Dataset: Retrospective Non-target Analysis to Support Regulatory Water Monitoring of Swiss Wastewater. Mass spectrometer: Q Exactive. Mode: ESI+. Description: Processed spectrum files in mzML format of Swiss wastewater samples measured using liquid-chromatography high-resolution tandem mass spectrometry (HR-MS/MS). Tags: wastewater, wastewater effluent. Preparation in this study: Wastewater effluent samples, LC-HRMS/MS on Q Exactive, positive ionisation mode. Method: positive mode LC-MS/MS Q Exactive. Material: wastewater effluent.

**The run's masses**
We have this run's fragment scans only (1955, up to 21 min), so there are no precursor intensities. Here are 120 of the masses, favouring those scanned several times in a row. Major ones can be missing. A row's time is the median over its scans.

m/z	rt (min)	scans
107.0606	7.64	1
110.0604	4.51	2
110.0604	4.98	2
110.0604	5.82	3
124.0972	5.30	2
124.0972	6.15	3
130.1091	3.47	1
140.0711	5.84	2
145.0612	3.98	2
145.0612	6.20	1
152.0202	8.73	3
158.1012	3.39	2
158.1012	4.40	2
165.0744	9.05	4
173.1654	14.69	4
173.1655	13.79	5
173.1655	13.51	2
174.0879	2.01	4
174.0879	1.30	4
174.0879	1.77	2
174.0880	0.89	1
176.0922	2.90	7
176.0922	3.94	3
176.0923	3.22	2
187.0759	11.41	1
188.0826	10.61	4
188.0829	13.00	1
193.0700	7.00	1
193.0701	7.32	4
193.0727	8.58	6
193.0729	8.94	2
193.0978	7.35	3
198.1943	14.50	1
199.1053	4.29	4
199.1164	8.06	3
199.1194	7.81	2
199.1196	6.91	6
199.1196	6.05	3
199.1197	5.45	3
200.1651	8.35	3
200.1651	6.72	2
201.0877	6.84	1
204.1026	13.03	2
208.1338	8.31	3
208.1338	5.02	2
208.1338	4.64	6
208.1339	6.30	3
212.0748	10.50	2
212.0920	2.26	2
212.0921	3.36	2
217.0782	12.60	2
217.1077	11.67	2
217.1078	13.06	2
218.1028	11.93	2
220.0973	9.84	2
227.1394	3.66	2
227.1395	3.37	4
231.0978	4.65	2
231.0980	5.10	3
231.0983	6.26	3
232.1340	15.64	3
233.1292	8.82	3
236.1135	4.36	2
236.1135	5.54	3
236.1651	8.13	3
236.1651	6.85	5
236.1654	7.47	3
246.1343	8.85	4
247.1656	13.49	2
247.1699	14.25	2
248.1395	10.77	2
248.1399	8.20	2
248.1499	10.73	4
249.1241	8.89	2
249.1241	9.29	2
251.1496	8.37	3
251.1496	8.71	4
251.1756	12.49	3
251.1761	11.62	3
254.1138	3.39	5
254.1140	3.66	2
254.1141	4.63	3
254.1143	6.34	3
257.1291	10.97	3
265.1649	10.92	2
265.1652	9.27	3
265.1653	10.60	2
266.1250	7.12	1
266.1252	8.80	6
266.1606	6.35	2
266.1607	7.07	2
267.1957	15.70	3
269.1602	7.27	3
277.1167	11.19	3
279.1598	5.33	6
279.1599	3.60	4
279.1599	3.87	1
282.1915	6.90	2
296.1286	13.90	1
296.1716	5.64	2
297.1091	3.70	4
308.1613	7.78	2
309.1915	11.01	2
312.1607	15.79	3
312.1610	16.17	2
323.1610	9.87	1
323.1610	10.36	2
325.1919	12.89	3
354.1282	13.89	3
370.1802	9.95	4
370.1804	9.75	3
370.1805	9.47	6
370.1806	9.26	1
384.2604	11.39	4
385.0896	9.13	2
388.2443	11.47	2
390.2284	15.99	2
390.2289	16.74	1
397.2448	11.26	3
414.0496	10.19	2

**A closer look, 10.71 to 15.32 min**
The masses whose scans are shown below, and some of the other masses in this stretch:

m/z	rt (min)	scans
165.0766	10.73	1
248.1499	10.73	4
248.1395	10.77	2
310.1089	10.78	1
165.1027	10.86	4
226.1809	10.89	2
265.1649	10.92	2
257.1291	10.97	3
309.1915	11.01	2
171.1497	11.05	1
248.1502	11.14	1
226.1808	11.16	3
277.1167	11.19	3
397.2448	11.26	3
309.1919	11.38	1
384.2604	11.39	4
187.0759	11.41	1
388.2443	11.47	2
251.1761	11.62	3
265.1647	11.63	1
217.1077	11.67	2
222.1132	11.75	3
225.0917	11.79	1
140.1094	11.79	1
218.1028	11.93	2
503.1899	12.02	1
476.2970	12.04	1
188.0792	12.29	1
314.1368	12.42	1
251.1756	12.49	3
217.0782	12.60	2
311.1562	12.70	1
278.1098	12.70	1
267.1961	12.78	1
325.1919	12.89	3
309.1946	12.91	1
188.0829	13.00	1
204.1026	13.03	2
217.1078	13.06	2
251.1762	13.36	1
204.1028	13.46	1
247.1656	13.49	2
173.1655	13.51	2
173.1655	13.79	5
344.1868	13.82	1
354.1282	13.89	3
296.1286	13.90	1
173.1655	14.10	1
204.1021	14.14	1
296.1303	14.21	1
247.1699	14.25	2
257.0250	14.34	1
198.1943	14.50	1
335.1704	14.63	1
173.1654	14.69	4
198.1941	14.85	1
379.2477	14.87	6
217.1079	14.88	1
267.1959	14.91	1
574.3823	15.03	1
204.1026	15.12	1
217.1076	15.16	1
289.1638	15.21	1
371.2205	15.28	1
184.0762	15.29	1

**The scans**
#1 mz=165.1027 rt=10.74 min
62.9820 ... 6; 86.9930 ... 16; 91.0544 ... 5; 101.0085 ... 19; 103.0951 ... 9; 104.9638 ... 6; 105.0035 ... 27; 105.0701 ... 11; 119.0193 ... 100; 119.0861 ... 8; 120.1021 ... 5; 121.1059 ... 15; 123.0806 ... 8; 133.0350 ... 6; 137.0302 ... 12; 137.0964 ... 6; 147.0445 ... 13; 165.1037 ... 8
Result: Tentative composition C9H13N2O+. This spectrum alone may not be enough to confirm it. Some main peaks are unassigned, so the spectrum may be mixed.

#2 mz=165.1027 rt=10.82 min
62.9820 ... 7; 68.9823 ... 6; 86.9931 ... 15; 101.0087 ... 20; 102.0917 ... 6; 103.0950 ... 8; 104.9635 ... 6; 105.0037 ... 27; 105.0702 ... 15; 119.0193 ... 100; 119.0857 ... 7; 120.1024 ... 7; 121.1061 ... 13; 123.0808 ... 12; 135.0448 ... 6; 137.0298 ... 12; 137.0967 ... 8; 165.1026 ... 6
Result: Tentative composition C9H13N2O+. This spectrum alone may not be enough to confirm it.

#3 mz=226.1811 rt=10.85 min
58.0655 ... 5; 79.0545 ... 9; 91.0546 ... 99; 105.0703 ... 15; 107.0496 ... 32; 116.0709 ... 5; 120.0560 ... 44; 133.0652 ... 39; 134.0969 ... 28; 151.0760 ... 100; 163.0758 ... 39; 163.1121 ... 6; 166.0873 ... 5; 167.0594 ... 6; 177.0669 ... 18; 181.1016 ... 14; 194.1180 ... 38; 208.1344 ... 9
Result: Tentative composition C13H24NO2+. This spectrum alone may not be enough to confirm it.

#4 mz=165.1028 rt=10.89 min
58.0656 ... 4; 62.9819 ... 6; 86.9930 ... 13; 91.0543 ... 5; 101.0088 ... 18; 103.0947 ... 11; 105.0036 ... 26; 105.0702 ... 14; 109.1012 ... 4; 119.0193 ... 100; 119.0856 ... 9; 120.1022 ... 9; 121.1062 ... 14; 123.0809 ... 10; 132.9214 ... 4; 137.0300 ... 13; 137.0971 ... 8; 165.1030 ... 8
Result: Tentative composition C9H13N2O+. This spectrum alone may not be enough to confirm it.

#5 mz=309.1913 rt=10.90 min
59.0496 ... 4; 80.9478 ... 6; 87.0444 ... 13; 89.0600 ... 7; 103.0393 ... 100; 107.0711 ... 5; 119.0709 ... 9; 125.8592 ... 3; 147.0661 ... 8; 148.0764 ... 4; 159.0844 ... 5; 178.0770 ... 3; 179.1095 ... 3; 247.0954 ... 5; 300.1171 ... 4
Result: C14H29O7+; most likely C14H28O7 as [M+H]+. No structure assigned. (p = 0.90).
Structure candidates for C14H28O7 [M+H]+, most likely first: 2-[2-[2-[2-(2-butoxyethoxy)ethoxy]ethoxy]ethoxy]acetic acid, CCCCOCCOCCOCCOCCOCC(=O)O: 0.07 | CCCCOC(=O)COCCOCCOCCOCCO: 0.05 | CC(C)(C)OC(=O)COCCOCCOCCOCCO: 0.04 | none of these: 0.84

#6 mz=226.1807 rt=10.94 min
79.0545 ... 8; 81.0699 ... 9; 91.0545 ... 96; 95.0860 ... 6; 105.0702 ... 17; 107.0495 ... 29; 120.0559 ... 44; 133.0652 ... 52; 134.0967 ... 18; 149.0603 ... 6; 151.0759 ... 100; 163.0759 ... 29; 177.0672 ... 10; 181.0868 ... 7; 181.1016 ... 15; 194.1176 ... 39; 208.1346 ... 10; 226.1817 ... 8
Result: Tentative composition C13H24NO2+. This spectrum alone may not be enough to confirm it.

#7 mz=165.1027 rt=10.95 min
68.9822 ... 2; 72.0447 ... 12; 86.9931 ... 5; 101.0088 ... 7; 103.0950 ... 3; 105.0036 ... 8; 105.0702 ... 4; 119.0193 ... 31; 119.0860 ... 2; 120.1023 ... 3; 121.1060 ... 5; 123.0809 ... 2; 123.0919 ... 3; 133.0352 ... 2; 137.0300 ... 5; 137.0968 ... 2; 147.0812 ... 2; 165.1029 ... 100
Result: Composition C9H13N2O+; not identified further. A better scan would help confirm this.

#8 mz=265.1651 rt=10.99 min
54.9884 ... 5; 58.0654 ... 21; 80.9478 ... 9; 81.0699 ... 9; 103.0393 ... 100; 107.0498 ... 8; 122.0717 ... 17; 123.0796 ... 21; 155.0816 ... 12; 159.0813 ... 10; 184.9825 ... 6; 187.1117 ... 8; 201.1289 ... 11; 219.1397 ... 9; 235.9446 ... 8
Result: Tentative composition C12H25O6+. (p = 0.63)

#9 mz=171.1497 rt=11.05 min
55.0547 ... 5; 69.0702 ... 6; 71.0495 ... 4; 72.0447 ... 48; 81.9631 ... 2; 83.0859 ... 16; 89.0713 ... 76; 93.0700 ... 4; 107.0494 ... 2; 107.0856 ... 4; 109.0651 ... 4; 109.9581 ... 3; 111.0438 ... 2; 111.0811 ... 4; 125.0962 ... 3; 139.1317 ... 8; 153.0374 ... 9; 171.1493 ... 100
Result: Assigned ions: 89.0713 C3H9N2O+, 72.0447 C3H6NO+. [M+H]+ of C9H18N2O; best candidate, uncertain: 3-Cyclohexyl-1,1-dimethylurea, CN(C)C(=O)NC1CCCCC1. (p = 0.63).
Structure candidates for C9H18N2O [M+H]+, most likely first: 3-Cyclohexyl-1,1-dimethylurea, CN(C)C(=O)NC1CCCCC1: 0.63 | none of these: 0.37

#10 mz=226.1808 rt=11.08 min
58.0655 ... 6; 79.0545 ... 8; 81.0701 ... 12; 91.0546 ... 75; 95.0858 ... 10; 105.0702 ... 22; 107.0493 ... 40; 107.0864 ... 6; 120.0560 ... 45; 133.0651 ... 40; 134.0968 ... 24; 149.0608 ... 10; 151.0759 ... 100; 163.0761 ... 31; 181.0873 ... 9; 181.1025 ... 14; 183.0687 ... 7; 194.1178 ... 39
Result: Tentative composition C13H24NO2+. This spectrum alone may not be enough to confirm it.

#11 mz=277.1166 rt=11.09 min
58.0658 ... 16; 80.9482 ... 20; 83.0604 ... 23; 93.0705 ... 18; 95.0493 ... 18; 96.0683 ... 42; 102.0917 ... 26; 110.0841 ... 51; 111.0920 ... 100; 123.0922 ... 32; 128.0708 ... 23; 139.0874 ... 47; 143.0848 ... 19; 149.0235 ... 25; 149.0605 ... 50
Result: Small ions: 149.0235 C8H5O3+, 139.0874 C7H11N2O+, 123.0922 C7H11N2+, 111.0920 C6H11N2+, 102.0917 C5H12NO+. Ranked ion formulas (unconfirmed): C12H18N2NaO4+, score 0.10.

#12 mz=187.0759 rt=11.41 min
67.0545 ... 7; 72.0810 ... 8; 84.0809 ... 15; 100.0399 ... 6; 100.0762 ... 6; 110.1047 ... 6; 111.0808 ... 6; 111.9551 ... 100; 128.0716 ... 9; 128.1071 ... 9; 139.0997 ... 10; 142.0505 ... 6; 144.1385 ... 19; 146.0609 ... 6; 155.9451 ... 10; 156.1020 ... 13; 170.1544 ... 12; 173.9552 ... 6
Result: Small ions: 111.0808 C7H11O+, 84.0809 C5H10N+, 72.0810 C4H10N+, 67.0545 C5H7+.

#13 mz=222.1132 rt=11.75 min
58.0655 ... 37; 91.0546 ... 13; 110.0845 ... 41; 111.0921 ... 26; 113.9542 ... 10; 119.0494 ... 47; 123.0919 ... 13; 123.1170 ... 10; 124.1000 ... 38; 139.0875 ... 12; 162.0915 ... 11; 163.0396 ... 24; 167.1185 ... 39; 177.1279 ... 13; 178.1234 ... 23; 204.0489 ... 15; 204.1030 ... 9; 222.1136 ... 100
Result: Precursor loses H2O to 204.1030, CO2 to 178.1234, C3H9N to 163.0396, C2H4O2 to 162.0915. Composition C12H16NO3+; not identified further. A better scan would help confirm this.

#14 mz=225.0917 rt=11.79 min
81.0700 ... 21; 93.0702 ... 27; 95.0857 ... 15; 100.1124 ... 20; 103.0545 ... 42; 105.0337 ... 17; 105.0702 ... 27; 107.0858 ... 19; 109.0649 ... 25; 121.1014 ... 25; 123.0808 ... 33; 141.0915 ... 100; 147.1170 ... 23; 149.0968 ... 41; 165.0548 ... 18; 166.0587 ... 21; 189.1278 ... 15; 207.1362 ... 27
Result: Tentative composition C15H13O2+. This spectrum alone may not be enough to confirm it.

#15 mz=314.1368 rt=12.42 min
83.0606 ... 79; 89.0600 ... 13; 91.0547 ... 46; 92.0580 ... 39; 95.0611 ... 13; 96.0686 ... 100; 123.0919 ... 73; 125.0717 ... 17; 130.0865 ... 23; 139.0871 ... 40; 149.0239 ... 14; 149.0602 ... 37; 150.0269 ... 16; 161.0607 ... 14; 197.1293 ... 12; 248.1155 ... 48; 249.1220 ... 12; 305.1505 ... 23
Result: Small ions: 139.0871 C7H11N2O+, 130.0865 C6H12NO2+, 123.0919 C7H11N2+, 91.0547 C7H7+, 83.0606 C4H7N2+. Ranked ion formulas (unconfirmed): C14H16N7O2+, score 0.31.

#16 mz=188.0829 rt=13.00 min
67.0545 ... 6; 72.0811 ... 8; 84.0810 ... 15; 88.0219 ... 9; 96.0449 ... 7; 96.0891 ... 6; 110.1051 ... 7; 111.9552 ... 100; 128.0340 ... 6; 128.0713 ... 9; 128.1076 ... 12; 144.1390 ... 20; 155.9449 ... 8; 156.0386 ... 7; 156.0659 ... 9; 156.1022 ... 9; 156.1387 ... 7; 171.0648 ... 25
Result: Small ions: 128.1076 C7H14NO+, 96.0449 C5H6NO+, 84.0810 C5H10N+, 72.0811 C4H10N+, 67.0545 C5H7+.

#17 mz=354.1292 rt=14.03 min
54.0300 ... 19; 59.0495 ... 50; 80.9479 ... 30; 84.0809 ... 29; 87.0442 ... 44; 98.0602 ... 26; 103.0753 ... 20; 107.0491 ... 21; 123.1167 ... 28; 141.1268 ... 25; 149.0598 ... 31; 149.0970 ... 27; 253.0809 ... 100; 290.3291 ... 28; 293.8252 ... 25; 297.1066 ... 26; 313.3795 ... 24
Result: C19H20N3O2S+; most likely C19H19N3O2S as [M+H]+. No structure assigned. A better scan would help confirm this. (p = 0.71).
Structure candidates for C19H19N3O2S [M+H]+, most likely first: O=C(O)CN1CCN(C2=Nc3ccccc3Sc3ccccc32)CC1 (in silico): 0.13 | none of these: 0.87

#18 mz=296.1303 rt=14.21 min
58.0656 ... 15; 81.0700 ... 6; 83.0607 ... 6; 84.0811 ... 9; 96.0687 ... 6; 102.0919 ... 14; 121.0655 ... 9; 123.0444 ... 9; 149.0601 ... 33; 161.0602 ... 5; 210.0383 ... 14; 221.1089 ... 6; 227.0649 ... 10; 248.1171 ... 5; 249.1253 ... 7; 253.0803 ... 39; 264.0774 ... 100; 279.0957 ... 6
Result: Small ions: 123.0444 C7H7O2+, 121.0655 C8H9O+, 102.0919 C5H12NO+, 84.0811 C5H10N+, 58.0656 C3H8N+.

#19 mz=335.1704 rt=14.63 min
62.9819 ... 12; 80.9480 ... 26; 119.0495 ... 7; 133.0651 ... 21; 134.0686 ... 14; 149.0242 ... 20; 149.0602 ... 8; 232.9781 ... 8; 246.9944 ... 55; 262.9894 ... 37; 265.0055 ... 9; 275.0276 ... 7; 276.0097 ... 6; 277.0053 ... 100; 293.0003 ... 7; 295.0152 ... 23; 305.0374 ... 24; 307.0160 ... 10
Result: Not annotated.

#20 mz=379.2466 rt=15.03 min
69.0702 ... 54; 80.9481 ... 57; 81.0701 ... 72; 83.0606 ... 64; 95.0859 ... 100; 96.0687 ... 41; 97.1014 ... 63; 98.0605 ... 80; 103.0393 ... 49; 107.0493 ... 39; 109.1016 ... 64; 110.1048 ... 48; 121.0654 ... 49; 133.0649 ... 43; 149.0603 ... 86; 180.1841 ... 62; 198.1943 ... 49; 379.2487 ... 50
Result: Small ions: 109.1016 C8H13+, 98.0605 C5H8NO+, 95.0859 C7H11+, 83.0606 C4H7N2+, 81.0701 C6H9+.

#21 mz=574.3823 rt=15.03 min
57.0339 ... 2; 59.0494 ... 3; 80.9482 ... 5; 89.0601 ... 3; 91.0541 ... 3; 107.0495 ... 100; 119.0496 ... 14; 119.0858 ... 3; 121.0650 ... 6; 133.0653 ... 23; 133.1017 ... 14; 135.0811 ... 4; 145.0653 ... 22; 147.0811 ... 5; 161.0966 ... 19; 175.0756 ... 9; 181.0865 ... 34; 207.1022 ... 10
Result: Small ions: 133.1017 C10H13+, 121.0650 C8H9O+, 107.0495 C7H7O+.

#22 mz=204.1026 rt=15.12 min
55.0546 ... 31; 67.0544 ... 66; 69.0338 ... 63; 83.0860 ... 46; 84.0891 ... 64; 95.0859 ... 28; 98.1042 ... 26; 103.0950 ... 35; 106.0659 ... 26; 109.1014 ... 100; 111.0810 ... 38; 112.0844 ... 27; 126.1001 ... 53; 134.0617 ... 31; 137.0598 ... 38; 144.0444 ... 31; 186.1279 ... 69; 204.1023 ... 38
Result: Composition C12H14NO2+; not identified further.

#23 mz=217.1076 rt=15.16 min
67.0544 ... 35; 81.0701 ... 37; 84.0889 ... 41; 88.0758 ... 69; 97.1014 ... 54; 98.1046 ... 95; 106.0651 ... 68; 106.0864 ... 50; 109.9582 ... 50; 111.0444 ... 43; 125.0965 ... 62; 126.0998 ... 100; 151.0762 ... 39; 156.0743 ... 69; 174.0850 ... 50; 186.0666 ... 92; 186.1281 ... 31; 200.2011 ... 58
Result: Small ions: 125.0965 C8H13O+, 106.0864 C4H12NO2+, 106.0651 C7H8N+, 97.1014 C7H13+, 88.0758 C4H10NO+.

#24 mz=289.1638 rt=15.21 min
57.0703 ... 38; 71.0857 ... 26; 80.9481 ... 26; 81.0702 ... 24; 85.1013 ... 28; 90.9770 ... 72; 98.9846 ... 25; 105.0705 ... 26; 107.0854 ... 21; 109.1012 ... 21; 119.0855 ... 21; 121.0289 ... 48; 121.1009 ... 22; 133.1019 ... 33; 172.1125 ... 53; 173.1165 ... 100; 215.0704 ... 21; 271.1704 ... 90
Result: Small ions: 133.1019 C10H13+, 105.0705 C8H9+, 85.1013 C6H13+, 71.0857 C5H11+, 57.0703 C4H9+.

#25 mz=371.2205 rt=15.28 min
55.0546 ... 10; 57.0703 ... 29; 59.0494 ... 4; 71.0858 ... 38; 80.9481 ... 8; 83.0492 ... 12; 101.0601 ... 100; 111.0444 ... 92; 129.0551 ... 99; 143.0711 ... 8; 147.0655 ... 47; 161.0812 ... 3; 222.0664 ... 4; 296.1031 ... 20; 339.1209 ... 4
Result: Ranked ion formulas (unconfirmed): C16H36O7P+, score 0.61; C21H32NaO4+, score 0.12. Top candidate: [M+H]+ of C16H35O7P. If C16H36O7P+: peaks explained: 129.0551 C6H9O3+, 101.0601 C5H9O2+.

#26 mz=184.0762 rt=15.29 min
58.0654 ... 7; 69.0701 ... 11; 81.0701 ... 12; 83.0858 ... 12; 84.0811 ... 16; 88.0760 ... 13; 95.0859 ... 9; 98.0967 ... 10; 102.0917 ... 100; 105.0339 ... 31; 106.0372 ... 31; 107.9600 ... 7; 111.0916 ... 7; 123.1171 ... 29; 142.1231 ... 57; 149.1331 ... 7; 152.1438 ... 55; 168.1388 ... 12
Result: Small ions: 111.0916 C6H11N2+, 88.0760 C4H10NO+, 58.0654 C3H8N+.

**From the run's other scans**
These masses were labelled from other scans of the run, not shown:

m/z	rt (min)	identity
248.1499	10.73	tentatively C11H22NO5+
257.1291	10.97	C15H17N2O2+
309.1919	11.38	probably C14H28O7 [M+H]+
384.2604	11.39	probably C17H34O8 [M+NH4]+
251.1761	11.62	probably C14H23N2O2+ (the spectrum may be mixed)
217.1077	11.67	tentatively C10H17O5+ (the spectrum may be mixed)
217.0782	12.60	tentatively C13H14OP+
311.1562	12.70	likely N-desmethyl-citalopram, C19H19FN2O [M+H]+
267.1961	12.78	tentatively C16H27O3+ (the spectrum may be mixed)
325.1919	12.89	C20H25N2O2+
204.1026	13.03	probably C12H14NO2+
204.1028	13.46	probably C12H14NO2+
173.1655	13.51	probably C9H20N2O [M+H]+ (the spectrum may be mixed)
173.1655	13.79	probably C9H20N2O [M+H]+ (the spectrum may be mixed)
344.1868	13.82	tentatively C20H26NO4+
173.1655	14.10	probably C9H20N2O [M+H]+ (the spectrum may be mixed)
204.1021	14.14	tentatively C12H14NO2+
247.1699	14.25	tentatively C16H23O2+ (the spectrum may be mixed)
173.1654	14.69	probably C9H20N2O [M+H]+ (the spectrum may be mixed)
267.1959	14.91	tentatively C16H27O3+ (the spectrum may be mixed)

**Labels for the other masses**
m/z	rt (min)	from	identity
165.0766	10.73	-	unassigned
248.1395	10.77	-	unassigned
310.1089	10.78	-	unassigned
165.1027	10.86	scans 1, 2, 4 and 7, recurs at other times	tentatively C9H13N2O+ (the spectrum may be mixed) (perhaps background, or a peak's tail)
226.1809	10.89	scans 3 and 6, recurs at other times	tentatively C13H24NO2+ (perhaps background, or a peak's tail)
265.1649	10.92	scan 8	tentatively C12H25O6+
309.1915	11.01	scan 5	probably C14H28O7 [M+H]+
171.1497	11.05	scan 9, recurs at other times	tentatively 3-Cyclohexyl-1,1-dimethylurea, C9H18N2O [M+H]+ (perhaps background, or a peak's tail)
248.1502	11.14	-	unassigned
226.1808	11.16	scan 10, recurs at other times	tentatively C13H24NO2+ (perhaps background, or a peak's tail)
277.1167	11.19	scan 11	unassigned
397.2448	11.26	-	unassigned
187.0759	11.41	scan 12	unassigned
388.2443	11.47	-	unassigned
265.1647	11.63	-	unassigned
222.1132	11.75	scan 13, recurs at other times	probably C12H16NO3+ (perhaps background, or a peak's tail)
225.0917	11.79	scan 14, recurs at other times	tentatively C15H13O2+ (perhaps background, or a peak's tail)
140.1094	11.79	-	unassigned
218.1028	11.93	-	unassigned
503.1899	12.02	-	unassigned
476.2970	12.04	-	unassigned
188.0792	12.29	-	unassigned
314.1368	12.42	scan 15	unassigned
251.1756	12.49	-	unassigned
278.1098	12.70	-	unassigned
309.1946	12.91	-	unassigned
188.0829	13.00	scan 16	unassigned
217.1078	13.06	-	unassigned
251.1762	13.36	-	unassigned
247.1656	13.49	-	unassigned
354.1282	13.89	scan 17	probably C19H19N3O2S [M+H]+
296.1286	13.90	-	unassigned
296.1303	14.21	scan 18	unassigned
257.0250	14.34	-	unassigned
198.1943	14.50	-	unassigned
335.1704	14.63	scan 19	unassigned
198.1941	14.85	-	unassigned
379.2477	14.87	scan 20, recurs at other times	unassigned (perhaps background, or a peak's tail)
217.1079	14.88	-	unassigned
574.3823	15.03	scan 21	unassigned
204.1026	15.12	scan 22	probably C12H14NO2+
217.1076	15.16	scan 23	unassigned
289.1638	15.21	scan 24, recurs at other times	unassigned (perhaps background, or a peak's tail)
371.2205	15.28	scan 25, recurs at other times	unassigned (perhaps background, or a peak's tail)
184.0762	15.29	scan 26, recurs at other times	unassigned (perhaps background, or a peak's tail)